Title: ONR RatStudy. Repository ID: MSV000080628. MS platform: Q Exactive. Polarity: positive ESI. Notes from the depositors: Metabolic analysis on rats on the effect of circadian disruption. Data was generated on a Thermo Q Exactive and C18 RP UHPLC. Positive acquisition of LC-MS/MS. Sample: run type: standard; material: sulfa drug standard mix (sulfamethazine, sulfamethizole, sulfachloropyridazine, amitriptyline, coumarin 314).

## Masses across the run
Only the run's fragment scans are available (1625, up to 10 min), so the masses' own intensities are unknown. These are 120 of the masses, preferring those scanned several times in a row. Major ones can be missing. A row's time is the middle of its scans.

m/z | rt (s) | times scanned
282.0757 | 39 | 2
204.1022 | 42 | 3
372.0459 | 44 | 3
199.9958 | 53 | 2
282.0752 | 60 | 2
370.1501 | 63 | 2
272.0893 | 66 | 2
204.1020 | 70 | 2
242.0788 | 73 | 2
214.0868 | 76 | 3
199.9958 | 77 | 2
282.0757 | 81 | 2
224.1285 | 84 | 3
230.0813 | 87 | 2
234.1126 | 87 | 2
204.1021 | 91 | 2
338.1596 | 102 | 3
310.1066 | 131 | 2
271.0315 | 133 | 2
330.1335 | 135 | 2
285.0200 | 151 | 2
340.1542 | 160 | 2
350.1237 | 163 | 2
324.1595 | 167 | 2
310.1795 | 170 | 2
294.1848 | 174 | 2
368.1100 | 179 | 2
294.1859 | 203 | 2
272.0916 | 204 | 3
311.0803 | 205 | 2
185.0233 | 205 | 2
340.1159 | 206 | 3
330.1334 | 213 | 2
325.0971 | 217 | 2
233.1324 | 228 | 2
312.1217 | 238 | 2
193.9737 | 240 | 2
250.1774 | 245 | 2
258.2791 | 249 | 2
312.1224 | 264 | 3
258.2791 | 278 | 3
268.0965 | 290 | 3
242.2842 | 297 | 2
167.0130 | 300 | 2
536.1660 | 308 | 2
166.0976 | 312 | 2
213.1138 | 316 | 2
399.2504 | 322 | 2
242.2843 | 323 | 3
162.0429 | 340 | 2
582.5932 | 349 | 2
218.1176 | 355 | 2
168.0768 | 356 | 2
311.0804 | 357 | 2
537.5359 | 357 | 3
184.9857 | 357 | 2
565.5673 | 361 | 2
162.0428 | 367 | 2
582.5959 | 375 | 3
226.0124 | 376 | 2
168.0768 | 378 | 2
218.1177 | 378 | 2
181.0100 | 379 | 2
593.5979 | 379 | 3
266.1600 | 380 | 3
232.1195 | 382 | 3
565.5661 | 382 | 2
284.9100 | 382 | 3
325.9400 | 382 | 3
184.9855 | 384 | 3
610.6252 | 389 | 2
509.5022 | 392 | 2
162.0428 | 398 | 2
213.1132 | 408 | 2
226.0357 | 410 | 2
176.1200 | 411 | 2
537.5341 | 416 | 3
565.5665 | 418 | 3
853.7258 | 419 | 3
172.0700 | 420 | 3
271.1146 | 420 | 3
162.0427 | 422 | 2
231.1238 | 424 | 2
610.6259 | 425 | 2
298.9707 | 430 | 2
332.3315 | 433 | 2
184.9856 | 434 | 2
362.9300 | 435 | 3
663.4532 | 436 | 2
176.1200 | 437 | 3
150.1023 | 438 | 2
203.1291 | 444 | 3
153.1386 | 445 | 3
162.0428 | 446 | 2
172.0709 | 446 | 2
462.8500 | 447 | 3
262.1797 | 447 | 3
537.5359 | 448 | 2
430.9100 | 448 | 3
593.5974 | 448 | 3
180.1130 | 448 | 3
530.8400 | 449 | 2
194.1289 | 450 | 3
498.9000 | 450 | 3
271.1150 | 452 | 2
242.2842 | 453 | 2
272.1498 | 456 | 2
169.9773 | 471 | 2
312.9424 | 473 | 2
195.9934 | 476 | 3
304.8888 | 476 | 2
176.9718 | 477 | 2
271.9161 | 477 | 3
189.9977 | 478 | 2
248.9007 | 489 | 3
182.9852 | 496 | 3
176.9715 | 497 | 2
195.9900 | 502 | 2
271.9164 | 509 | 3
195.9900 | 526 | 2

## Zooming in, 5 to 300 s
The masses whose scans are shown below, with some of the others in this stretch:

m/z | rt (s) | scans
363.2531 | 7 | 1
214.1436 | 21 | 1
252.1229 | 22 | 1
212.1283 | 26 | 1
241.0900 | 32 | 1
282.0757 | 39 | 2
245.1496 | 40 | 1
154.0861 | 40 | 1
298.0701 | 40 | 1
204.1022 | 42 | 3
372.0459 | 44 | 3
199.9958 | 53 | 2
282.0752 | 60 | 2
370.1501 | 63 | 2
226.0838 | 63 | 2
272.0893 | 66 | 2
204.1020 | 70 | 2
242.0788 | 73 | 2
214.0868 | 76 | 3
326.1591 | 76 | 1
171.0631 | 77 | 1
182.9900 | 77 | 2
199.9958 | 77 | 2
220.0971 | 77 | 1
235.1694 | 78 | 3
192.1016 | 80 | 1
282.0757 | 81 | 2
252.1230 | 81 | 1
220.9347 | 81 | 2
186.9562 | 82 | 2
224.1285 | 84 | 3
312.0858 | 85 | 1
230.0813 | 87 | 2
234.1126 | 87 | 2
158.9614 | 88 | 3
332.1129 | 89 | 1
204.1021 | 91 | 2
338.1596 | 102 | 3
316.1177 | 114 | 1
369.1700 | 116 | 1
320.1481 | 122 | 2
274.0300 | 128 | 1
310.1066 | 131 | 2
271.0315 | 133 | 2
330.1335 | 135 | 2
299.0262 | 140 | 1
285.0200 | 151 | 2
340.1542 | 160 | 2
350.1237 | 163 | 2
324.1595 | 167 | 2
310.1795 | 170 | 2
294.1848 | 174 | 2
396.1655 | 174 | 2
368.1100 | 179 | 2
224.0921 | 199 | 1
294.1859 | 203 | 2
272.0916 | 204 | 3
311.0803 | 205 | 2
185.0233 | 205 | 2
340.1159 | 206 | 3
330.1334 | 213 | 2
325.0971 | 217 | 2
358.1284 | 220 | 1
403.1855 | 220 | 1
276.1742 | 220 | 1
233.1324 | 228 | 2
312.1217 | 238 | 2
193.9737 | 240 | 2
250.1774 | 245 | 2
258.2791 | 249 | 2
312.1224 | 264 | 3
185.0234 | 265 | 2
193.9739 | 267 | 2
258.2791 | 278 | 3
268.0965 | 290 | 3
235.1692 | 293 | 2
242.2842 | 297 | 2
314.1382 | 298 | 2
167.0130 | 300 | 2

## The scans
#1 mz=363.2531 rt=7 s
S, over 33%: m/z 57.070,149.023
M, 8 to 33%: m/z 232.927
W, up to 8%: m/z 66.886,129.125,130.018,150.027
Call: C22H35O4+; most likely C22H34O4 as [M+H]+. No structure assigned. (p = 1.00). Likely class: Benzene and substituted derivatives.
Ranked candidates for C22H34O4 [M+H]+:
  Diisoheptyl phthalate, CC(C)CCCCOC(=O)c1ccccc1C(=O)OCCCCC(C)C 0.24
  Diheptyl phthalate, CCCCCCCOC(=O)c1ccccc1C(=O)OCCCCCCC 0.23
  none of these 0.53
Peak formulas, by exact mass:
  m/z 149.023 C8H5O3+
  m/z 57.070 C4H9+

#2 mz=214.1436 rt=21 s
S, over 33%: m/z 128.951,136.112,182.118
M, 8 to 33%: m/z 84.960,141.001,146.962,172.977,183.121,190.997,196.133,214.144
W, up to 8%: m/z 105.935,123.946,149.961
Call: C11H20NO3+; most likely C11H19NO3 as [M+H]+. No structure assigned. (p = 0.98).
Peak formulas, by exact mass:
  m/z 214.144 C11H20NO3+ (precursor)
  m/z 196.133 C11H18NO2+ (loss of H2O)
  m/z 182.118 C10H16NO2+ (loss of CH4O)
  m/z 136.112 C9H14N+ (loss of C2H6O3)

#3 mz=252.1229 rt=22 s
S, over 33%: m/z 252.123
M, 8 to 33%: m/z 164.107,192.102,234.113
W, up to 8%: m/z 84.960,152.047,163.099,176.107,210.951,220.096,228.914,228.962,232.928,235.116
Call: C13H18NO4+; most likely C13H17NO4 as [M+H]+. No structure assigned. (p = 0.93).
Ranked candidates for C13H17NO4 [M+H]+:
  methyl 2-hydroxy-2-(3-morpholin-4-ylphenyl)acetate, COC(=O)C(O)c1cccc(N2CCOCC2)c1 0.05
  methyl 2-hydroxy-2-(2-morpholin-4-ylphenyl)acetate, COC(=O)C(O)c1ccccc1N1CCOCC1 0.05
  none of these 0.90
Peak formulas, by exact mass:
  m/z 252.123 C13H18NO4+ (precursor)
  m/z 234.113 C13H16NO3+ (loss of H2O)
  m/z 220.096 C12H14NO3+ (loss of CH4O)
  m/z 192.102 C11H14NO2+ (loss of C2H4O2)
  m/z 176.107 C11H14NO+ (loss of C2H4O3)
  m/z 164.107 C10H14NO+ (loss of C3H4O3)

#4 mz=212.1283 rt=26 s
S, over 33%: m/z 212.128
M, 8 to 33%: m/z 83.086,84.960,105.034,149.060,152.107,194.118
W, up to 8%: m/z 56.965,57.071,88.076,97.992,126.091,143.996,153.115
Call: Composition C11H18NO3+; not identified further. (p = 1.00).
Peak formulas, by exact mass:
  m/z 212.128 C11H18NO3+ (precursor)
  m/z 194.118 C11H16NO2+ (loss of H2O)
  m/z 152.107 C9H14NO+ (loss of C2H4O2)
  m/z 149.060 C9H9O2+
  m/z 105.034 C7H5O+
  m/z 83.086 C6H11+
  m/z 57.071 C4H9+

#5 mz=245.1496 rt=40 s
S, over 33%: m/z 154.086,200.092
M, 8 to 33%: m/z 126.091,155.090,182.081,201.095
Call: Composition C11H21N2O4+; not identified further. (p = 0.99).
Peak formulas, by exact mass:
  m/z 200.092 C9H14NO4+ (loss of C2H7N)
  m/z 182.081 C9H12NO3+
  m/z 154.086 C8H12NO2+ (loss of C3H9NO2)
  m/z 126.091 C7H12NO+

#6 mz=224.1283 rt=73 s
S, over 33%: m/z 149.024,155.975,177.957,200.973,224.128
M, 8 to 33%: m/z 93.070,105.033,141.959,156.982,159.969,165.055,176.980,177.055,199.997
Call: Best ion formula, uncertain: C12H18NO3+. Some main peaks are unassigned, so the spectrum may be mixed.

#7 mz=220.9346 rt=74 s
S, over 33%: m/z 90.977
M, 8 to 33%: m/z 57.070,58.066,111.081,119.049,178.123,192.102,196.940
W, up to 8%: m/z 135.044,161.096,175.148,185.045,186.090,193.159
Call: No annotation.

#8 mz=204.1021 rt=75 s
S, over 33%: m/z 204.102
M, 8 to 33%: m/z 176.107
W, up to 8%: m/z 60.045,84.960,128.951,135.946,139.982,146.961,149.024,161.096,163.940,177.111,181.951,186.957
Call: Best ion formula, uncertain: C12H14NO2+. (p = 0.67).
Peak formulas, by exact mass:
  m/z 204.102 C12H14NO2+ (precursor)
  m/z 176.107 C11H14NO+ (loss of CO)
  m/z 161.096 C11H13O+ (loss of HNCO)
  m/z 60.045 C2H6NO+

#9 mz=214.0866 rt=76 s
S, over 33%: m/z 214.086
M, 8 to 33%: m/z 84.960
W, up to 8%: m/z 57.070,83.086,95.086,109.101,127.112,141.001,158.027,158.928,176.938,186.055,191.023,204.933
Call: Mass differences fit C2H4 to 186.055. By mass alone: 57.070 C4H9+.

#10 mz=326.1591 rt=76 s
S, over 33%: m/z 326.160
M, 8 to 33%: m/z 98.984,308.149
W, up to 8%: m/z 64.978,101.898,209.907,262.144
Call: Best ion formula, uncertain: C16H24NO6+.

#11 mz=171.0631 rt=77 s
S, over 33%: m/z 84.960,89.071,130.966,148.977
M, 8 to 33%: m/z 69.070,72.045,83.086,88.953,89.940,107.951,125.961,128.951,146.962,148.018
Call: Best ion formula, uncertain: C8H11O4+. Some main peaks are unassigned, so the spectrum may be mixed.

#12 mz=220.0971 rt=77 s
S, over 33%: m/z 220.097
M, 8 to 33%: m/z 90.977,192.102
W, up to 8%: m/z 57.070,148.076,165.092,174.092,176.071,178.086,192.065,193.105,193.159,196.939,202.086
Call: Best ion formula, uncertain: C12H14NO3+. (p = 0.74).
Peak formulas, by exact mass:
  m/z 220.097 C12H14NO3+ (precursor)
  m/z 202.086 C12H12NO2+ (loss of H2O)
  m/z 192.102 C11H14NO2+ (loss of CO)
  m/z 192.065 C10H10NO3+ (loss of C2H4)
  m/z 178.086 C10H12NO2+ (loss of C2H2O)
  m/z 176.071 C10H10NO2+ (loss of C2H4O)
  m/z 174.092 C11H12NO+ (loss of CH2O2)
  m/z 165.092 C10H13O2+ (loss of C2HNO)
  m/z 148.076 C9H10NO+ (loss of C3H4O2)
  m/z 57.070 C4H9+

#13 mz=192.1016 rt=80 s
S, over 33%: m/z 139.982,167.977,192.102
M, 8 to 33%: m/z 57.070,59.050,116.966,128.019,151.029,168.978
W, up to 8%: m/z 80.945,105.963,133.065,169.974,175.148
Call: Best ion formula, uncertain: C11H14NO2+. Some main peaks are unassigned, so the spectrum may be mixed.

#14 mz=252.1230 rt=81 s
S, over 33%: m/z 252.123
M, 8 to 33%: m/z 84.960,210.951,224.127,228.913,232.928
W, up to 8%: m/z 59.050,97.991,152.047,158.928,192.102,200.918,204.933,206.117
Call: Best ion formula, uncertain: C13H18NO4+. The call may need more than this one scan.

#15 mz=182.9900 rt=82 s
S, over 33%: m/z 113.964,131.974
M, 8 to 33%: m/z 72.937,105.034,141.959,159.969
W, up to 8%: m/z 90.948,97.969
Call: Reads as inorganic or metal-containing ion. (p = 0.80)

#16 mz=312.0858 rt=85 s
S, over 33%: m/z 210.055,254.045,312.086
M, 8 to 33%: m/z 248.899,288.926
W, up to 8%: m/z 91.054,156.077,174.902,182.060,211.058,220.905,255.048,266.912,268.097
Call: Ranked ion formulas (unconfirmed): C17H14NO5+ 0.35.

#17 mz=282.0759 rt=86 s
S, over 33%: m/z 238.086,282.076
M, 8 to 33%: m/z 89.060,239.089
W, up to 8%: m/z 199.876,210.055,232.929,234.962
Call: Best ion formula, uncertain: C16H12NO4+. (p = 0.63).
Peak formulas, by exact mass:
  m/z 282.076 C16H12NO4+ (precursor)
  m/z 238.086 C15H12NO2+ (loss of CO2)
  m/z 210.055 C13H8NO2+ (loss of C3H4O2)

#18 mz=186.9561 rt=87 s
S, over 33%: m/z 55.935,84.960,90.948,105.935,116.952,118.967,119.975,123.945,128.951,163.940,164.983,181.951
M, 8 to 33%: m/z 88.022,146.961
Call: Reads as inorganic or metal-containing ion. (p = 0.80)

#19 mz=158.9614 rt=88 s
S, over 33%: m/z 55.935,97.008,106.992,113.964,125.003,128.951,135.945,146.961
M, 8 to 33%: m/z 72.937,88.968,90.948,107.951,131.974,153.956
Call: Reads as salt cluster ion. (p = 0.80)

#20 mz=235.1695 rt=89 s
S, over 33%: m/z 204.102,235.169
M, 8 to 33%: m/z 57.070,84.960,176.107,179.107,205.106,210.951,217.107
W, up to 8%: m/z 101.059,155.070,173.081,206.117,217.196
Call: Best ion formula, uncertain: C15H23O2+.

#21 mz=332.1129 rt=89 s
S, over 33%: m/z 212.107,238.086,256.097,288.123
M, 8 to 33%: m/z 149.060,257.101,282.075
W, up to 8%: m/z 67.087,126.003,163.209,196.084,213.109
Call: Best ion formula, uncertain: C17H18NO6+. (p = 0.85).
Peak formulas, by exact mass:
  m/z 288.123 C16H18NO4+ (loss of CO2)
  m/z 282.075 C16H12NO4+
  m/z 256.097 C15H14NO3+ (loss of C2H4O3)
  m/z 238.086 C15H12NO2+ (loss of C2H6O4)
  m/z 212.107 C14H14NO+
  m/z 149.060 C9H9O2+
  m/z 126.003 CH4NO6+

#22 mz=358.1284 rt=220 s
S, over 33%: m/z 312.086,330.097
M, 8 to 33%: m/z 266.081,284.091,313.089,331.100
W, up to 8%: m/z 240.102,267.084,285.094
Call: C19H20NO6+; most likely C19H19NO6 as [M+H]+. No structure assigned. (p = 0.88).
Ranked candidates for C19H19NO6 [M+H]+:
  CCOC(=O)c1cn2c(cc1=O)-c1cc3c(cc1CC2)OCC(O)CO3 0.10
  none of these 0.90
Peak formulas, by exact mass:
  m/z 330.097 C17H16NO6+ (loss of C2H4)
  m/z 312.086 C17H14NO5+ (loss of C2H6O)
  m/z 284.091 C16H14NO4+ (loss of C3H6O2)
  m/z 266.081 C16H12NO3+ (loss of C3H8O3)

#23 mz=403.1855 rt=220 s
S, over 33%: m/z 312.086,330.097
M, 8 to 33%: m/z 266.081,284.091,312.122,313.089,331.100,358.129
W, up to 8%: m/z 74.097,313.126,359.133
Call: Mass differences fit C2H7N to 358.129, C3H9NO2 to 312.122.

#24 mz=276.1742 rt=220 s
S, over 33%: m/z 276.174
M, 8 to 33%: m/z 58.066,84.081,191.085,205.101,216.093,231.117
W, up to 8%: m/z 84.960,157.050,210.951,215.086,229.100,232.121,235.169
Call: Likely cyclobenzaprine, CN(C)CCC=C1c2ccccc2C=Cc2ccccc21 (C20H21N, [M+H]+). (p = 0.74). Likely class: Dibenzocycloheptenes.
Ranked candidates for C20H21N [M+H]+:
  cyclobenzaprine, CN(C)CCC=C1c2ccccc2C=Cc2ccccc21 0.74
  none of these 0.26
Peak formulas, by exact mass:
  m/z 276.174 C20H22N+ (precursor)
  m/z 231.117 C18H15+ (loss of C2H7N)
  m/z 205.101 C16H13+ (piece *C=C1c2ccccc2C=Cc2ccccc21)
  m/z 191.085 C15H11+ (loss of C5H11N)
  m/z 84.081 C5H10N+
  m/z 58.066 C3H8N+ dimethyliminium

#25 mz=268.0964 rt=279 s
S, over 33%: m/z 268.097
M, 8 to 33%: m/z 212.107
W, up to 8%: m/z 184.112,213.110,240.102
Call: Composition C16H14NO3+; not identified further. (p = 0.99). Likely class: Coumarins and derivatives.
Peak formulas, by exact mass:
  m/z 268.097 C16H14NO3+ (precursor)
  m/z 240.102 C15H14NO2+ (loss of CO)
  m/z 212.107 C14H14NO+ (loss of C2O2)
  m/z 184.112 C13H14N+ (loss of C3O3)

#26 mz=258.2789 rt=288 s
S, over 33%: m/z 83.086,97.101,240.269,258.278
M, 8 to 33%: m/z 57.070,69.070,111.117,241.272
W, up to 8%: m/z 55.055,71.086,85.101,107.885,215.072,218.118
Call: C16H36NO+; most likely C16H35NO as [M+H]+. No structure assigned. (p = 0.98).
Ranked candidates for C16H35NO [M+H]+:
  1-aminohexadecan-2-ol, CCCCCCCCCCCCCCC(O)CN 0.22
  CCCCCCCCCCCCC(O)CCCN (in silico) 0.03
  none of these 0.75
Peak formulas, by exact mass:
  m/z 258.278 C16H36NO+ (precursor)
  m/z 240.269 C16H34N+ (loss of H2O)
  m/z 111.117 C8H15+
  m/z 97.101 C7H13+
  m/z 85.101 C6H13+
  m/z 83.086 C6H11+
  m/z 71.086 C5H11+
  m/z 69.070 C5H9+
  m/z 57.070 C4H9+
  m/z 55.055 C4H7+

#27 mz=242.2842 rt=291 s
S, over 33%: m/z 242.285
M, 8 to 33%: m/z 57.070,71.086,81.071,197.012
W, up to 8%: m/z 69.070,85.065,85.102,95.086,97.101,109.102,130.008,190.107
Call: Composition C16H36N+; not identified further. (p = 0.97). Likely class: Organonitrogen compounds.
Peak formulas, by exact mass:
  m/z 242.285 C16H36N+ (precursor)
  m/z 97.101 C7H13+
  m/z 85.102 C6H13+
  m/z 71.086 C5H11+
  m/z 69.070 C5H9+
  m/z 57.070 C4H9+

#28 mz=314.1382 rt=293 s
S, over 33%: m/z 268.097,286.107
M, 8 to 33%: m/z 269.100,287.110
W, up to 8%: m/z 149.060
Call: Best structure, with high confidence: Coumarin 314, CCOC(=O)c1cc2cc3c4c(c2oc1=O)CCCN4CCC3 (C18H19NO4, [M+H]+). (p = 0.95). Likely class: Coumarins and derivatives.
Ranked candidates for C18H19NO4 [M+H]+:
  Coumarin 314, CCOC(=O)c1cc2cc3c4c(c2oc1=O)CCCN4CCC3 0.95
  none of these 0.05
Peak formulas, by exact mass:
  m/z 286.107 C16H16NO4+ (loss of C2H4)
  m/z 268.097 C16H14NO3+ (loss of C2H6O)

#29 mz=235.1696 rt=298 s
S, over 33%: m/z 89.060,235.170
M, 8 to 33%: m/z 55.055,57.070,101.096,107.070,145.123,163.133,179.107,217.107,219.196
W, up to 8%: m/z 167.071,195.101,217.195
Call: C15H23O2+; most likely C15H22O2 as [M+H]+. No structure assigned. (p = 0.97).
Ranked candidates for C15H22O2 [M+H]+:
  3,5-Ditert-butyl-4-hydroxybenzaldehyde, CC(C)(C)c1cc(C=O)cc(C(C)(C)C)c1O 0.07
  3,5-Di-tert-butylsalicylaldehyde, CC(C)(C)c1cc(C=O)c(O)c(C(C)(C)C)c1 0.05
  none of these 0.88
Peak formulas, by exact mass:
  m/z 235.170 C15H23O2+ (precursor)
  m/z 179.107 C11H15O2+ (loss of C4H8)
  m/z 145.123 C8H17O2+ (loss of C7H6)
  m/z 101.096 C6H13O+
  m/z 57.070 C4H9+
  m/z 55.055 C4H7+

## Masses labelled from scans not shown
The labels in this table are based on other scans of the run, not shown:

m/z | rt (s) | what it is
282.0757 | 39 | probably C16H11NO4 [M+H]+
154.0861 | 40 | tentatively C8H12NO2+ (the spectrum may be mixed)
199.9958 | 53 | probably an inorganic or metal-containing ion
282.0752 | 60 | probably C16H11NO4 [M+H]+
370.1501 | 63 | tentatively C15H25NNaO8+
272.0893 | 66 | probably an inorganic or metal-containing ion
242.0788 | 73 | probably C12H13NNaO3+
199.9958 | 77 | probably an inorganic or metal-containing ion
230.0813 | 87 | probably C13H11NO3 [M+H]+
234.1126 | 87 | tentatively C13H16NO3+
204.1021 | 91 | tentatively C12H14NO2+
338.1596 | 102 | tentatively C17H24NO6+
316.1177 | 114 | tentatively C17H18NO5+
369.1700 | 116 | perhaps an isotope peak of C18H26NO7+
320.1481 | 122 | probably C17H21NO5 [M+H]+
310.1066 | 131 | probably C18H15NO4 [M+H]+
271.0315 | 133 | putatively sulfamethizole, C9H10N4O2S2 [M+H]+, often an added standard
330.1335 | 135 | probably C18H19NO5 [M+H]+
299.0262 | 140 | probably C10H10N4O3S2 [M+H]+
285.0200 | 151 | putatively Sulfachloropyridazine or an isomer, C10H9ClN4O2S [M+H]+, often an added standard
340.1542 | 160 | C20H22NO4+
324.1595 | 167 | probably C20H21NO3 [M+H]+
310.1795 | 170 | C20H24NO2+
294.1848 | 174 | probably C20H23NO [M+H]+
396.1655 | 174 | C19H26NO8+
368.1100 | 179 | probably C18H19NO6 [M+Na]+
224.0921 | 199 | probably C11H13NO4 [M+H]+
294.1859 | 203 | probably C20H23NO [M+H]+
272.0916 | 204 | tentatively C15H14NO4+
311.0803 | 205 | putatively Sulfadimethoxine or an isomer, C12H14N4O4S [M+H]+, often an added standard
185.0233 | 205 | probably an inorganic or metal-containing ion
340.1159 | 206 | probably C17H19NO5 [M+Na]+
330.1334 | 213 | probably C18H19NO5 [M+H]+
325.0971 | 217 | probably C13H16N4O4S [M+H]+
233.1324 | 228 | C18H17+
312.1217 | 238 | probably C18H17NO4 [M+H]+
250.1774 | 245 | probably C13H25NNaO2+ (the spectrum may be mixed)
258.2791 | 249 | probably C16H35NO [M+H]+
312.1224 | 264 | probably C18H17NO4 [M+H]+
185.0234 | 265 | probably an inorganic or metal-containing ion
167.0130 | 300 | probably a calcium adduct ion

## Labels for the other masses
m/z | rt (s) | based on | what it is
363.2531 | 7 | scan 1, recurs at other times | probably C22H34O4 [M+H]+ (perhaps background, or a peak's tail)
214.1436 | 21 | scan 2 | probably C11H19NO3 [M+H]+
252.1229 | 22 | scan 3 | probably C13H17NO4 [M+H]+
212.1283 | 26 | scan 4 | C11H18NO3+
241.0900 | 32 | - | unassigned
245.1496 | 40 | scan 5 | C11H21N2O4+
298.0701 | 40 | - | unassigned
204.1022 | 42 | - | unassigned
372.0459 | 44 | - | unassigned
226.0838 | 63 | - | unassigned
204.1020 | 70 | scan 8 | tentatively C12H14NO2+
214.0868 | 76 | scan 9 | unassigned
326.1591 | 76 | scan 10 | tentatively C16H24NO6+
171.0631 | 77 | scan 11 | tentatively C8H11O4+ (the spectrum may be mixed)
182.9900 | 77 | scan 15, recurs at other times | probably an inorganic or metal-containing ion (perhaps background, or a peak's tail)
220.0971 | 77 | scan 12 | tentatively C12H14NO3+
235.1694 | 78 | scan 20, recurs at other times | tentatively C15H23O2+ (perhaps background, or a peak's tail)
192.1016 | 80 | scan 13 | tentatively C11H14NO2+ (the spectrum may be mixed)
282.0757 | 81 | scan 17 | tentatively C16H12NO4+
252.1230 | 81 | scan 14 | tentatively C13H18NO4+
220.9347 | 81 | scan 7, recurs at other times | unassigned (perhaps background, or a peak's tail)
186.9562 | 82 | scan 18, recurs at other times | probably an inorganic or metal-containing ion (perhaps background, or a peak's tail)
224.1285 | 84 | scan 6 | tentatively C12H18NO3+ (the spectrum may be mixed)
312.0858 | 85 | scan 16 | unassigned
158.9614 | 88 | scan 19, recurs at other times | probably a salt cluster ion (perhaps background, or a peak's tail)
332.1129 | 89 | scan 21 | tentatively C17H18NO6+
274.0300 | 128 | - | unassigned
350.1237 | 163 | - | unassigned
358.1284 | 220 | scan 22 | probably C19H19NO6 [M+H]+
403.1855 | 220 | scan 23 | unassigned
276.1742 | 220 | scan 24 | likely cyclobenzaprine, C20H21N [M+H]+
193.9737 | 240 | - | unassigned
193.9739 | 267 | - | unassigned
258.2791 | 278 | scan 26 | probably C16H35NO [M+H]+
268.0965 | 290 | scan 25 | C16H14NO3+
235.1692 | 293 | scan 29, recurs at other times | probably C15H22O2 [M+H]+ (perhaps background, or a peak's tail)
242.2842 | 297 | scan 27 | C16H36N+
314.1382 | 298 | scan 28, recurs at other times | Coumarin 314, C18H19NO4 [M+H]+, usually a lab contaminant (perhaps background, or a peak's tail)